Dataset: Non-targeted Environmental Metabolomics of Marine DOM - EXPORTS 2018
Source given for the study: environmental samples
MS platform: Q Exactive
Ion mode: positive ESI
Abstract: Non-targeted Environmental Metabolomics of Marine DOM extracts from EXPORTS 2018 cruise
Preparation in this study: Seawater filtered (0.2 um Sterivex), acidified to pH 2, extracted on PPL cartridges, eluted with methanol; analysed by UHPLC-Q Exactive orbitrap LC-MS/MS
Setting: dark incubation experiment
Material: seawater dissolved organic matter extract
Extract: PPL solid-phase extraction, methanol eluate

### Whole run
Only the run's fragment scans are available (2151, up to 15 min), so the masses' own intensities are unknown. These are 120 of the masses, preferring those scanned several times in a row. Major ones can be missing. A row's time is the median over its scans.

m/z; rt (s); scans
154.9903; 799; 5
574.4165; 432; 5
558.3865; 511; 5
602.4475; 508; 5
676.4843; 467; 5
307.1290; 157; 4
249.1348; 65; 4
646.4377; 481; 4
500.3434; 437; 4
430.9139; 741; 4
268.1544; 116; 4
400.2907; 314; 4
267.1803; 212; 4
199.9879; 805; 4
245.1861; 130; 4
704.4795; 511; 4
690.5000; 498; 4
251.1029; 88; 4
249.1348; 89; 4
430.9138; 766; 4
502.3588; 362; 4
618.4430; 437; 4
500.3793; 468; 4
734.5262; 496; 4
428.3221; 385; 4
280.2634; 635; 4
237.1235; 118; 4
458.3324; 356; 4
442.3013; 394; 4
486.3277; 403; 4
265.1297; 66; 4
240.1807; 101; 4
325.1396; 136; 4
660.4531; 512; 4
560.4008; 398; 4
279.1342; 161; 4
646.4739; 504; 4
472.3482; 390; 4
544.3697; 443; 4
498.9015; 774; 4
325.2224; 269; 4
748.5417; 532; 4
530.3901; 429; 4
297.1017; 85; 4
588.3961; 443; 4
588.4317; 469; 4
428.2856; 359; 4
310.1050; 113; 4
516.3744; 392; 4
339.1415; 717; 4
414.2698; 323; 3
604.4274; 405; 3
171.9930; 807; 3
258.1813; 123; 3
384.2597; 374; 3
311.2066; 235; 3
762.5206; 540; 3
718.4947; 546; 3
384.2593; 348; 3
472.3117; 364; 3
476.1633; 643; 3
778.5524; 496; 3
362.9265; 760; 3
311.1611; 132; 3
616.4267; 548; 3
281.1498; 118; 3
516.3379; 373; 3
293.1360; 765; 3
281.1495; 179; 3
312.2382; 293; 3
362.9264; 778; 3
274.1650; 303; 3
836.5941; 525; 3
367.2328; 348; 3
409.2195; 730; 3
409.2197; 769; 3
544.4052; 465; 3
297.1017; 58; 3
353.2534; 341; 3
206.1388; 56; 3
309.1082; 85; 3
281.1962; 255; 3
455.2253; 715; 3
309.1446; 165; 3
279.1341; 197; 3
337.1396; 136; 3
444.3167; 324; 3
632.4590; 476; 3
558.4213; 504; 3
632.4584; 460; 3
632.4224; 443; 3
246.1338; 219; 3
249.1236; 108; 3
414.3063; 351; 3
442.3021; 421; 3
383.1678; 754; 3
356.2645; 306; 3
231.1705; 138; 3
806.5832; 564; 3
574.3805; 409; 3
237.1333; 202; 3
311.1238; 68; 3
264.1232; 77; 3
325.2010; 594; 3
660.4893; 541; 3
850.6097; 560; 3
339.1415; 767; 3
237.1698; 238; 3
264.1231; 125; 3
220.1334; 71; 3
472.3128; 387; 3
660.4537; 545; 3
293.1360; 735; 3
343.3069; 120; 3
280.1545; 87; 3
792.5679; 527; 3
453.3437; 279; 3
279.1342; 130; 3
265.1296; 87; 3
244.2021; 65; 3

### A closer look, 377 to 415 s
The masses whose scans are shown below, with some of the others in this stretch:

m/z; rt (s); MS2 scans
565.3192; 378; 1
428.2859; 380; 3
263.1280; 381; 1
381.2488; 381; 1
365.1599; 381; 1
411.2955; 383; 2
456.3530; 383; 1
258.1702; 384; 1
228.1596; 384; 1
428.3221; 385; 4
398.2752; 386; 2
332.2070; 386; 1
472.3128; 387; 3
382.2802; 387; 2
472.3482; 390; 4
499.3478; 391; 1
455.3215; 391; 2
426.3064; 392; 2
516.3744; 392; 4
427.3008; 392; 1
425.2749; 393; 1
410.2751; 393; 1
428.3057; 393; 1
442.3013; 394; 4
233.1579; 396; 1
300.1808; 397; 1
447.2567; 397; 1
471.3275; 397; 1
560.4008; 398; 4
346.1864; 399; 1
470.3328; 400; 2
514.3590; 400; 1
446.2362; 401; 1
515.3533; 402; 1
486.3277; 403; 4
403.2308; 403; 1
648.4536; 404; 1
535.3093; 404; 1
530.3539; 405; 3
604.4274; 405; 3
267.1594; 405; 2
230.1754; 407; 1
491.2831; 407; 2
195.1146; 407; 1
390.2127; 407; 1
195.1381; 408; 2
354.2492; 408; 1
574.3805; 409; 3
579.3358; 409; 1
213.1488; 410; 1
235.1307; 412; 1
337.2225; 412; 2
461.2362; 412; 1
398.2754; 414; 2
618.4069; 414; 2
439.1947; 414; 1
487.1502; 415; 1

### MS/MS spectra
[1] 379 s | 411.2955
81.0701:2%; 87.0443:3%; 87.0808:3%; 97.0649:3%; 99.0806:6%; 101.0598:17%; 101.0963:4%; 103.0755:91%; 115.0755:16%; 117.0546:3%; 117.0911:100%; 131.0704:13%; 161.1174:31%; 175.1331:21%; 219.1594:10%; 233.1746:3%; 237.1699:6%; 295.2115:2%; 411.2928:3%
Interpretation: Ion C20H43O8+, likely [M+H]+ of C20H42O8; structure open.
Chance of each structure for C20H42O8 [M+H]+: CC(O)COC(C)COC(C)COC(C)COC(C)COC(C)COCCO (in silico), p=6%; CC(CO)OCC(C)OCC(C)OCC(C)OCC(C)OCC(C)OCCO (in silico), p=5%; CCOCC(O)COC(C)COC(C)COC(C)COC(C)COC(C)CO, p=3%; none of these, p=86%

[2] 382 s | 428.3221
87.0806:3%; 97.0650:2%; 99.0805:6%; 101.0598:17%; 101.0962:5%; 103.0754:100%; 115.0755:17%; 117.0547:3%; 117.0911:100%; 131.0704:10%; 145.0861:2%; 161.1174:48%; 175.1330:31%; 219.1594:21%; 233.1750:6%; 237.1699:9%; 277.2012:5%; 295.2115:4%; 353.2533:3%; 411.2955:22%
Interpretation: Elutes with scan 1, and together they fit one molecule, C20H42O8, as [M+H]+ there and [M+NH4]+ here. The ion is then C20H46NO8+.

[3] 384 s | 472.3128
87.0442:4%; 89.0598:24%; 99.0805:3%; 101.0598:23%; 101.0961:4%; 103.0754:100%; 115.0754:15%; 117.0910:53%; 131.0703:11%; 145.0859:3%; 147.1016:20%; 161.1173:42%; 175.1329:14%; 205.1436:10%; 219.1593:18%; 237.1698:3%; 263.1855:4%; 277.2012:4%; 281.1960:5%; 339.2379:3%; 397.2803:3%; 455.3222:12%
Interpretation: Low-mass fragments fit 161.1173 C8H17O3+, 117.0910 C6H13O2+, 103.0754 C5H11O2+, 101.0598 C5H9O2+, 89.0598 C4H9O2+. Formula: undetermined. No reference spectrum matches.

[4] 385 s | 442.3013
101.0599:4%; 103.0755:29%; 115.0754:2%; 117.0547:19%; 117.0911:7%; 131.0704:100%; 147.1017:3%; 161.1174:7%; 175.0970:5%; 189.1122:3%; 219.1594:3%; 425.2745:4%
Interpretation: Ion C20H44NO9+, likely [M+NH4]+ of C20H40O9; structure open.

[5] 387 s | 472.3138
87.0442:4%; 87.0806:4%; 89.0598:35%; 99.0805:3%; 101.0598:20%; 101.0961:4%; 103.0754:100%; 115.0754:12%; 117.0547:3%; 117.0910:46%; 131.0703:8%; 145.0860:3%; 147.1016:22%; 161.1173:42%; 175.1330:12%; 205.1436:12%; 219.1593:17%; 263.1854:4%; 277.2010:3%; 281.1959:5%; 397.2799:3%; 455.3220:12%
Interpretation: Low-mass fragments fit 161.1173 C8H17O3+, 147.1016 C7H15O3+, 117.0910 C6H13O2+, 103.0754 C5H11O2+, 89.0598 C4H9O2+. Formula: undetermined. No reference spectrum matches.

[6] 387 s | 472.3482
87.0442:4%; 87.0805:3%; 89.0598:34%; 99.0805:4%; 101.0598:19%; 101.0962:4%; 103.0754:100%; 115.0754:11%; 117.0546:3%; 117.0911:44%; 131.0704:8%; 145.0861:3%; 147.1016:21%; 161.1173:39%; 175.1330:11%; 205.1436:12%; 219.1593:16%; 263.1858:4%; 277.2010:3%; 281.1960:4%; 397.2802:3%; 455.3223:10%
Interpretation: Ion C22H50NO9+, likely [M+NH4]+ of C22H46O9; structure open. Likely class: Organooxygen compounds.

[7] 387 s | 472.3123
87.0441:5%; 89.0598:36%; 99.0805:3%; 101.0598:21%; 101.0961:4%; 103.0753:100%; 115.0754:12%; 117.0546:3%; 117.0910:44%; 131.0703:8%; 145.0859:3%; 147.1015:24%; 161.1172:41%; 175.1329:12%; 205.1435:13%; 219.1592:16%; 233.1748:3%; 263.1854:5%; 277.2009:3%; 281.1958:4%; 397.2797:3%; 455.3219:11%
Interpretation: Low-mass fragments fit 161.1172 C8H17O3+, 147.1015 C7H15O3+, 117.0910 C6H13O2+, 103.0753 C5H11O2+, 89.0598 C4H9O2+. Candidate ion formulas, none certain: C21H46NO10+ 0.22. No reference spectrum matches.

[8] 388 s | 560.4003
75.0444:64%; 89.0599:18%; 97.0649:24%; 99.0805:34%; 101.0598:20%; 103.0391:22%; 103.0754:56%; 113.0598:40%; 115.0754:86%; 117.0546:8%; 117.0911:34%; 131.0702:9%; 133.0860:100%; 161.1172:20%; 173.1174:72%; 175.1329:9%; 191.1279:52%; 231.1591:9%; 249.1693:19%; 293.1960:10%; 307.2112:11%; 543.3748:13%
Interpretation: Mass differences fit NH3 to 543.3748. Tentative composition C26H58NO11+.

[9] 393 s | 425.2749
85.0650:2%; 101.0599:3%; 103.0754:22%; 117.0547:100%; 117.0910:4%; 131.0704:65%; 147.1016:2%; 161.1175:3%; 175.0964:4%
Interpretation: Elutes with scan 4, and the two masses fit one molecule, C20H40O9, as [M+NH4]+ there and [M+H]+ here. That would make the ion C20H41O9+.

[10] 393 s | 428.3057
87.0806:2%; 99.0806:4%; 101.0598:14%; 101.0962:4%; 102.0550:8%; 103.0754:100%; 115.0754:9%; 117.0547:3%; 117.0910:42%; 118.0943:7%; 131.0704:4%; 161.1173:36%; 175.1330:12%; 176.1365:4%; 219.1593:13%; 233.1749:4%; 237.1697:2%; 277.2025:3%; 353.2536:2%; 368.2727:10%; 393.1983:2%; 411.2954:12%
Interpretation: Low-mass fragments fit 161.1173 C8H17O3+, 117.0910 C6H13O2+, 115.0754 C6H11O2+, 103.0754 C5H11O2+, 101.0598 C5H9O2+. Formula: undetermined. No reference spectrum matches.

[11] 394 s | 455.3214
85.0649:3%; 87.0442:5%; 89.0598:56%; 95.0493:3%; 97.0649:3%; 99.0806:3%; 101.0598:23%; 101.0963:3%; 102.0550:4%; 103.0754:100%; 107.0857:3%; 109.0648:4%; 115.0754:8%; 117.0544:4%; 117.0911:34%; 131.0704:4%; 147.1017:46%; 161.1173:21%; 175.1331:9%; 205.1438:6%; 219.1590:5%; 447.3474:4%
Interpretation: Appears at about the same time as scan 6, and together they fit one molecule, C22H46O9, as [M+NH4]+ there and [M+H]+ here. That would make the ion C22H47O9+.
Chance of each structure for C22H46O9 [M+H]+: OCCCOCCCOCCCOCCCOCCCOCCCOCCOCCO (in silico), p=6%; CC(CO)OCC(C)OCC(C)OCC(C)OCC(C)OCC(C)OCCOCCO (in silico), p=5%; none of these, p=89%

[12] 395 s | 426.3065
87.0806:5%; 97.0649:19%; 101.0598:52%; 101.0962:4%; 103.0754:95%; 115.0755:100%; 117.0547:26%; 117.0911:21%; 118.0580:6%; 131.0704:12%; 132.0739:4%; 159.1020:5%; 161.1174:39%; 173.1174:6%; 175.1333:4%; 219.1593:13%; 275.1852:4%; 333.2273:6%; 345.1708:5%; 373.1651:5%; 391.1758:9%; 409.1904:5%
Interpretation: Ion C20H44NO8+, likely [M+NH4]+ of C20H40O8; structure open.

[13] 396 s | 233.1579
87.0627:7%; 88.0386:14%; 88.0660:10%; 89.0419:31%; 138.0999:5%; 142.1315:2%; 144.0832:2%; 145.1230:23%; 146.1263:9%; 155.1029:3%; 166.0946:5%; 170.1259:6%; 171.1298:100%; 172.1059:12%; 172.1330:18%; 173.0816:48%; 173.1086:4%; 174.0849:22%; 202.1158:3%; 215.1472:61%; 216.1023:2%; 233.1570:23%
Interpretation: Mass differences fit H2O to 215.1472. Tentative composition C11H22NO4+. The selected precursor is its M+1 isotope peak.

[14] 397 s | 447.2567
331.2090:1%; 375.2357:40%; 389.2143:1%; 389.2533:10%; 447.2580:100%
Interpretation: This mass peaks at the same time as that of scan 4, and together they fit one molecule, C20H40O9, as [M+NH4]+ there and [M+Na]+ here. So this ion is probably C20H40NaO9+.

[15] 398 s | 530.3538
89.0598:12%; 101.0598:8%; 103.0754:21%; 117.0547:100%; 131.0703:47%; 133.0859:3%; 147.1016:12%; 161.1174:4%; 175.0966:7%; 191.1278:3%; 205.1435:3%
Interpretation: Ion C24H52NO11+, likely [M+NH4]+ of C24H48O11; structure open. Likely class: Carboxylic acids and derivatives.
Chance of each structure for C24H48O11 [M+NH4]+: COCCOCCOCCOCCOCCOCCOCCOCCOCCC(=O)OC(C)(C)C, p=9%; CCCCOCCOCCOCCOCCOCCOCCOCCOCCOCCC(=O)OC, p=5%; none of these, p=86%

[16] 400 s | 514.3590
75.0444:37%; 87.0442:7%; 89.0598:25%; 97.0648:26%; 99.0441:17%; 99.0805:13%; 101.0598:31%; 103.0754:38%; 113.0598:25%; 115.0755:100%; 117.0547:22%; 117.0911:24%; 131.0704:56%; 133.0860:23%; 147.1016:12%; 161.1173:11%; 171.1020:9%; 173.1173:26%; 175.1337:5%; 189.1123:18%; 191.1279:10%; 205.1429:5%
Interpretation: Ion C24H52NO10+, likely [M+NH4]+ of C24H48O10; structure open.

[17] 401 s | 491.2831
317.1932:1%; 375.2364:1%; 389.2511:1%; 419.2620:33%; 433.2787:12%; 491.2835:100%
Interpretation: Ion C22H44NaO10+, likely [M+Na]+ of C22H44O10; structure open. Likely class: Carboxylic acids and derivatives.
Chance of each structure for C22H44O10 [M+Na]+: CCC(C)COCCOCCOCCOCCOCCOCCOCCOCCC(=O)O, p=16%; CCCCCOCCOCCOCCOCCOCCOCCOCCOCCC(=O)O, p=3%; none of these, p=81%

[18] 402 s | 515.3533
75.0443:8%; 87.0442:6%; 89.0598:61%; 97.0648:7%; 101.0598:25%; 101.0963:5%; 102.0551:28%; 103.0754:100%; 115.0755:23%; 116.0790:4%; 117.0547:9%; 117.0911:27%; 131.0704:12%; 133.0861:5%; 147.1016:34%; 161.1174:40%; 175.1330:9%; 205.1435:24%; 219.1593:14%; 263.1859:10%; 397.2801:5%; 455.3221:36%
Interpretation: Level 4: C23H49F2N4O4P | [M+H]+.

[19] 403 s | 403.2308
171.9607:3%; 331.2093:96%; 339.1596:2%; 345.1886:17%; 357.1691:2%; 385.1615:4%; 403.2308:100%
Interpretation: Ion C18H36NaO8+, likely [M+Na]+ of C18H36O8; structure open. Likely class: Carboxylic acids and derivatives.
Chance of each structure for C18H36O8 [M+Na]+: CCC(C)COCCOCCOCCOCCOCCOCCC(=O)O, p=27%; CCCCCOCCOCCOCCOCCOCCOCCC(=O)O, p=22%; CC(O)COC(C)COC(C)COC(C)COC(C)COCCC(=O)O, p=5%; none of these, p=46%

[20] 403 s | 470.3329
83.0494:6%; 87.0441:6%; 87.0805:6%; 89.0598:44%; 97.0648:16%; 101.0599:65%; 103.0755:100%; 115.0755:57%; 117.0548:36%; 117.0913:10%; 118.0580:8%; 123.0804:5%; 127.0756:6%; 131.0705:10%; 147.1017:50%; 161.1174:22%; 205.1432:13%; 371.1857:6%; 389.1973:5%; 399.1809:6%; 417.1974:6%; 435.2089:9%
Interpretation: Low-mass fragments fit 147.1017 C7H15O3+, 115.0755 C6H11O2+, 103.0755 C5H11O2+, 101.0599 C5H9O2+, 89.0598 C4H9O2+. Candidate ion formulas, none certain: C22H48NO9+ 0.48. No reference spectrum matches.

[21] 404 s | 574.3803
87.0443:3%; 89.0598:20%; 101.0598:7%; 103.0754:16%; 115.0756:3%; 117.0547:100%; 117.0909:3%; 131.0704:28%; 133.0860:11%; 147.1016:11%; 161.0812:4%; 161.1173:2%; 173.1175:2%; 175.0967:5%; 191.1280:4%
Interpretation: Ion C26H56NO12+, likely [M+NH4]+ of C26H52O12; structure open. Likely class: Carboxylic acids and derivatives.
Chance of each structure for C26H52O12 [M+NH4]+: COCCOCCOCCOCCOCCOCCOCCOCCOCCOCCC(=O)OC(C)(C)C, p=7%; CCOCCOCCOCCOCCOCCOCCOCCOCCOCCOCC(=O)OC(C)(C)C, p=5%; CCCCOCCOCCOCCOCCOCCOCCOCCOCCOCCOCCC(=O)OC, p=4%; none of these, p=84%

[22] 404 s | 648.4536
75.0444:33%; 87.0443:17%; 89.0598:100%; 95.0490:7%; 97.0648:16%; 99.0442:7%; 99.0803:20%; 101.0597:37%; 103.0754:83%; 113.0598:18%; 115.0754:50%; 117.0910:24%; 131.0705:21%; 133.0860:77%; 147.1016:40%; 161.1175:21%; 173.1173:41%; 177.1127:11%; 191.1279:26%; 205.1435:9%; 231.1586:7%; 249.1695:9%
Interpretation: Ion C30H66NO13+, likely [M+NH4]+ of C30H62O13; structure open. Likely class: Organooxygen compounds.

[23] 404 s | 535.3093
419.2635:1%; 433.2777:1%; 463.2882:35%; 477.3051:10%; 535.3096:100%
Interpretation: Comes out with scan 15, and the two masses fit one molecule, C24H48O11, as [M+NH4]+ there and [M+Na]+ here. The ion is then C24H48NaO11+.

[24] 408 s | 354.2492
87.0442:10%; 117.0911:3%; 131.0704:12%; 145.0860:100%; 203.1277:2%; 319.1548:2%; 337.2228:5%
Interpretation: Ion C16H36NO7+, likely [M+NH4]+ of C16H32O7; structure open.

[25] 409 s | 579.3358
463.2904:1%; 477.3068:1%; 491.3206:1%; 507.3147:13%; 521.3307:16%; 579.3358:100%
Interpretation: Comes out with scan 21, and the two masses fit one molecule, C26H52O12, as [M+NH4]+ there and [M+Na]+ here. The ion is then C26H52NaO12+.

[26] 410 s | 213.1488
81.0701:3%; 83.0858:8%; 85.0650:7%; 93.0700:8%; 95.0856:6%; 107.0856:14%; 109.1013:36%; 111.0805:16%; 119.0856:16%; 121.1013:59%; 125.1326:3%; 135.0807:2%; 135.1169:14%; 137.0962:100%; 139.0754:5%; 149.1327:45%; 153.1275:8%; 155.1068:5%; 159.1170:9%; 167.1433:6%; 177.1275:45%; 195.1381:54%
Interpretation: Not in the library, but it fragments like Loliolide (CC1(C)CC(O)CC2(C)OC(=O)C=C12) offset by +16.0313 = +CH4. So [M+H]+ of C12H20O3. Treat the relationship as a lead only.

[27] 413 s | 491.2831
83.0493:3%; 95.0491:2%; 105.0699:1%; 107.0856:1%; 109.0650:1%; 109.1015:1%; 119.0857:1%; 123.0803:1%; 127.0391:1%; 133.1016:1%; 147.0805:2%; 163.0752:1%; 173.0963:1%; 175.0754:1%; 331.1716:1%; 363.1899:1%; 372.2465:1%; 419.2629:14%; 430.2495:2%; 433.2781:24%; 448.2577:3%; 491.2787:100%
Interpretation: Low-mass fragments fit 127.0391 C6H7O3+, 123.0803 C8H11O+, 109.0650 C7H9O+, 95.0491 C6H7O+, 83.0493 C5H7O+. Formula: undetermined. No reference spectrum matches.

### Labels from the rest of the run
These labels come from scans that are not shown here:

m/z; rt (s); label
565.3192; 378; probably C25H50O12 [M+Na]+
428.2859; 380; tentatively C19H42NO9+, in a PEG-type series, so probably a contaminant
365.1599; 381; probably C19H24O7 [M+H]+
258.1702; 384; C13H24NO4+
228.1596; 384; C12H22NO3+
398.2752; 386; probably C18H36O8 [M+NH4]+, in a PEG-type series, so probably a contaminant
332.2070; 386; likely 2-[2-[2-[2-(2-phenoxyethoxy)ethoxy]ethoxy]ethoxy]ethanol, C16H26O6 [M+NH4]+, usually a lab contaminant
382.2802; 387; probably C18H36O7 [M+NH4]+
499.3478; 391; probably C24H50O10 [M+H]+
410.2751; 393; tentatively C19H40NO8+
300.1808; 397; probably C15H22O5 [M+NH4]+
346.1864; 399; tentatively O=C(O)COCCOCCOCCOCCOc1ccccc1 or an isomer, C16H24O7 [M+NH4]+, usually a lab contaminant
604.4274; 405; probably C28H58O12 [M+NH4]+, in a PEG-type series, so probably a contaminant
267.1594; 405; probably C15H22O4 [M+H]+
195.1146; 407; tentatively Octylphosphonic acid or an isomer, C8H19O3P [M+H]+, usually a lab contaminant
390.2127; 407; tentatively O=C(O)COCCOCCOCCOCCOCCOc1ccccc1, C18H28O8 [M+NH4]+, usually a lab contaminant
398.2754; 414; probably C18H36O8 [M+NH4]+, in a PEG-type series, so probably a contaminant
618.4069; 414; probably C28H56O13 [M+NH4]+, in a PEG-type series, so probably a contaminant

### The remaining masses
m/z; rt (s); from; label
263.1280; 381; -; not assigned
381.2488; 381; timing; probably [M+H]+ of the molecule that gives 398.2752 (C18H36O8), in a PEG-type series, so probably a contaminant
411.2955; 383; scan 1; probably C20H42O8 [M+H]+
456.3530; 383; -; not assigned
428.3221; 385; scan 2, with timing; probably [M+NH4]+ of the molecule that gives 411.2955 (C20H42O8)
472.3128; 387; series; probably an ethoxylated polymer, one of a series 44.026 Da apart in neutral mass
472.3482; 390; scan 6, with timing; probably [M+NH4]+ of the molecule that gives 455.3215 (C22H46O9)
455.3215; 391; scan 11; probably C22H46O9 [M+H]+
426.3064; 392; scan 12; probably C20H40O8 [M+NH4]+
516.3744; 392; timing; probably [M+NH4]+ of the molecule that gives 499.3478 (C24H50O10)
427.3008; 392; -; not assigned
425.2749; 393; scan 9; probably C20H40O9 [M+H]+
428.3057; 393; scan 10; not assigned
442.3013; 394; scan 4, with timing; probably [M+NH4]+ of the molecule that gives 425.2749 (C20H40O9)
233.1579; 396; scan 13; perhaps an isotope peak of C11H22NO4+
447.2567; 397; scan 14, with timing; probably [M+Na]+ of the molecule that gives 425.2749 (C20H40O9)
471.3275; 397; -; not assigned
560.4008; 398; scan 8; tentatively C26H58NO11+, in a PEG-type series, so probably a contaminant
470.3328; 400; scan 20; not assigned
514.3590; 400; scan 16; probably C24H48O10 [M+NH4]+
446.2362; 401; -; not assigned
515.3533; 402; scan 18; probably C23H49F2N4O4P [M+H]+
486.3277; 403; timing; probably [M+NH4]+ of the molecule that gives 491.2831 (C22H44O10), in a PEG-type series, so probably a contaminant
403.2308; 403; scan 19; probably C18H36O8 [M+Na]+, in a PEG-type series, so probably a contaminant
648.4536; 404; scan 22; probably C30H62O13 [M+NH4]+, in a PEG-type series, so probably a contaminant
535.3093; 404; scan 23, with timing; probably [M+Na]+ of the molecule that gives 530.3539 (C24H48O11), in a PEG-type series, so probably a contaminant
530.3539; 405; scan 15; probably C24H48O11 [M+NH4]+, in a PEG-type series, so probably a contaminant
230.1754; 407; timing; probably [M+NH4]+ of the molecule that gives 213.1488 (C12H20O3)
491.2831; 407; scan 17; probably C22H44O10 [M+Na]+, in a PEG-type series, so probably a contaminant
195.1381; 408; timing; probably [M+H-H2O]+ of the molecule that gives 213.1488 (C12H20O3)
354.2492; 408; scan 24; probably C16H32O7 [M+NH4]+, in a PEG-type series, so probably a contaminant
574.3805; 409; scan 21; probably C26H52O12 [M+NH4]+, in a PEG-type series, so probably a contaminant
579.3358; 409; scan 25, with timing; probably [M+Na]+ of the molecule that gives 574.3805 (C26H52O12), in a PEG-type series, so probably a contaminant
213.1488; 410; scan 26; probably C12H20O3 [M+H]+
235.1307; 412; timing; probably [M+Na]+ of the molecule that gives 213.1488 (C12H20O3)
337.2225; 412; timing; probably [M+H]+ of the molecule that gives 354.2492 (C16H32O7), in a PEG-type series, so probably a contaminant
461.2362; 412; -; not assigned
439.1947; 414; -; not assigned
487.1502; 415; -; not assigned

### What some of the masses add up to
- At 383 s, 2 masses probably come from one molecule, C20H42O8: 411.2955 [M+H]+ and 428.3221 [M+NH4]+.
- At 386 s, 2 masses probably come from one molecule, C18H36O8, in a PEG-type series, so probably a contaminant: 398.2752 [M+NH4]+ and 381.2488 [M+H]+.
- At 391 s, 2 masses probably come from one molecule, C24H50O10: 499.3478 [M+H]+ and 516.3744 [M+NH4]+.
- At 391 s, 2 masses probably come from one molecule, C22H46O9: 455.3215 [M+H]+ and 472.3482 [M+NH4]+.
- At 393 s, 3 masses probably come from one molecule, C20H40O9: 425.2749 [M+H]+, 447.2567 [M+Na]+ and 442.3013 [M+NH4]+.
- At 405 s, 2 masses probably come from one molecule, C24H48O11, in a PEG-type series, so probably a contaminant: 530.3539 [M+NH4]+ and 535.3093 [M+Na]+.
- At 407 s, 2 masses probably come from one molecule, C22H44O10, in a PEG-type series, so probably a contaminant: 491.2831 [M+Na]+ and 486.3277 [M+NH4]+.
- At 408 s, 2 masses probably come from one molecule, C16H32O7, in a PEG-type series, so probably a contaminant: 354.2492 [M+NH4]+ and 337.2225 [M+H]+.
- At 409 s, 2 masses probably come from one molecule, C26H52O12, in a PEG-type series, so probably a contaminant: 574.3805 [M+NH4]+ and 579.3358 [M+Na]+.
- At 410 s, 4 masses probably come from one molecule, C12H20O3: 213.1488 [M+H]+, 235.1307 [M+Na]+, 230.1754 [M+NH4]+ and 195.1381 [M+H-H2O]+.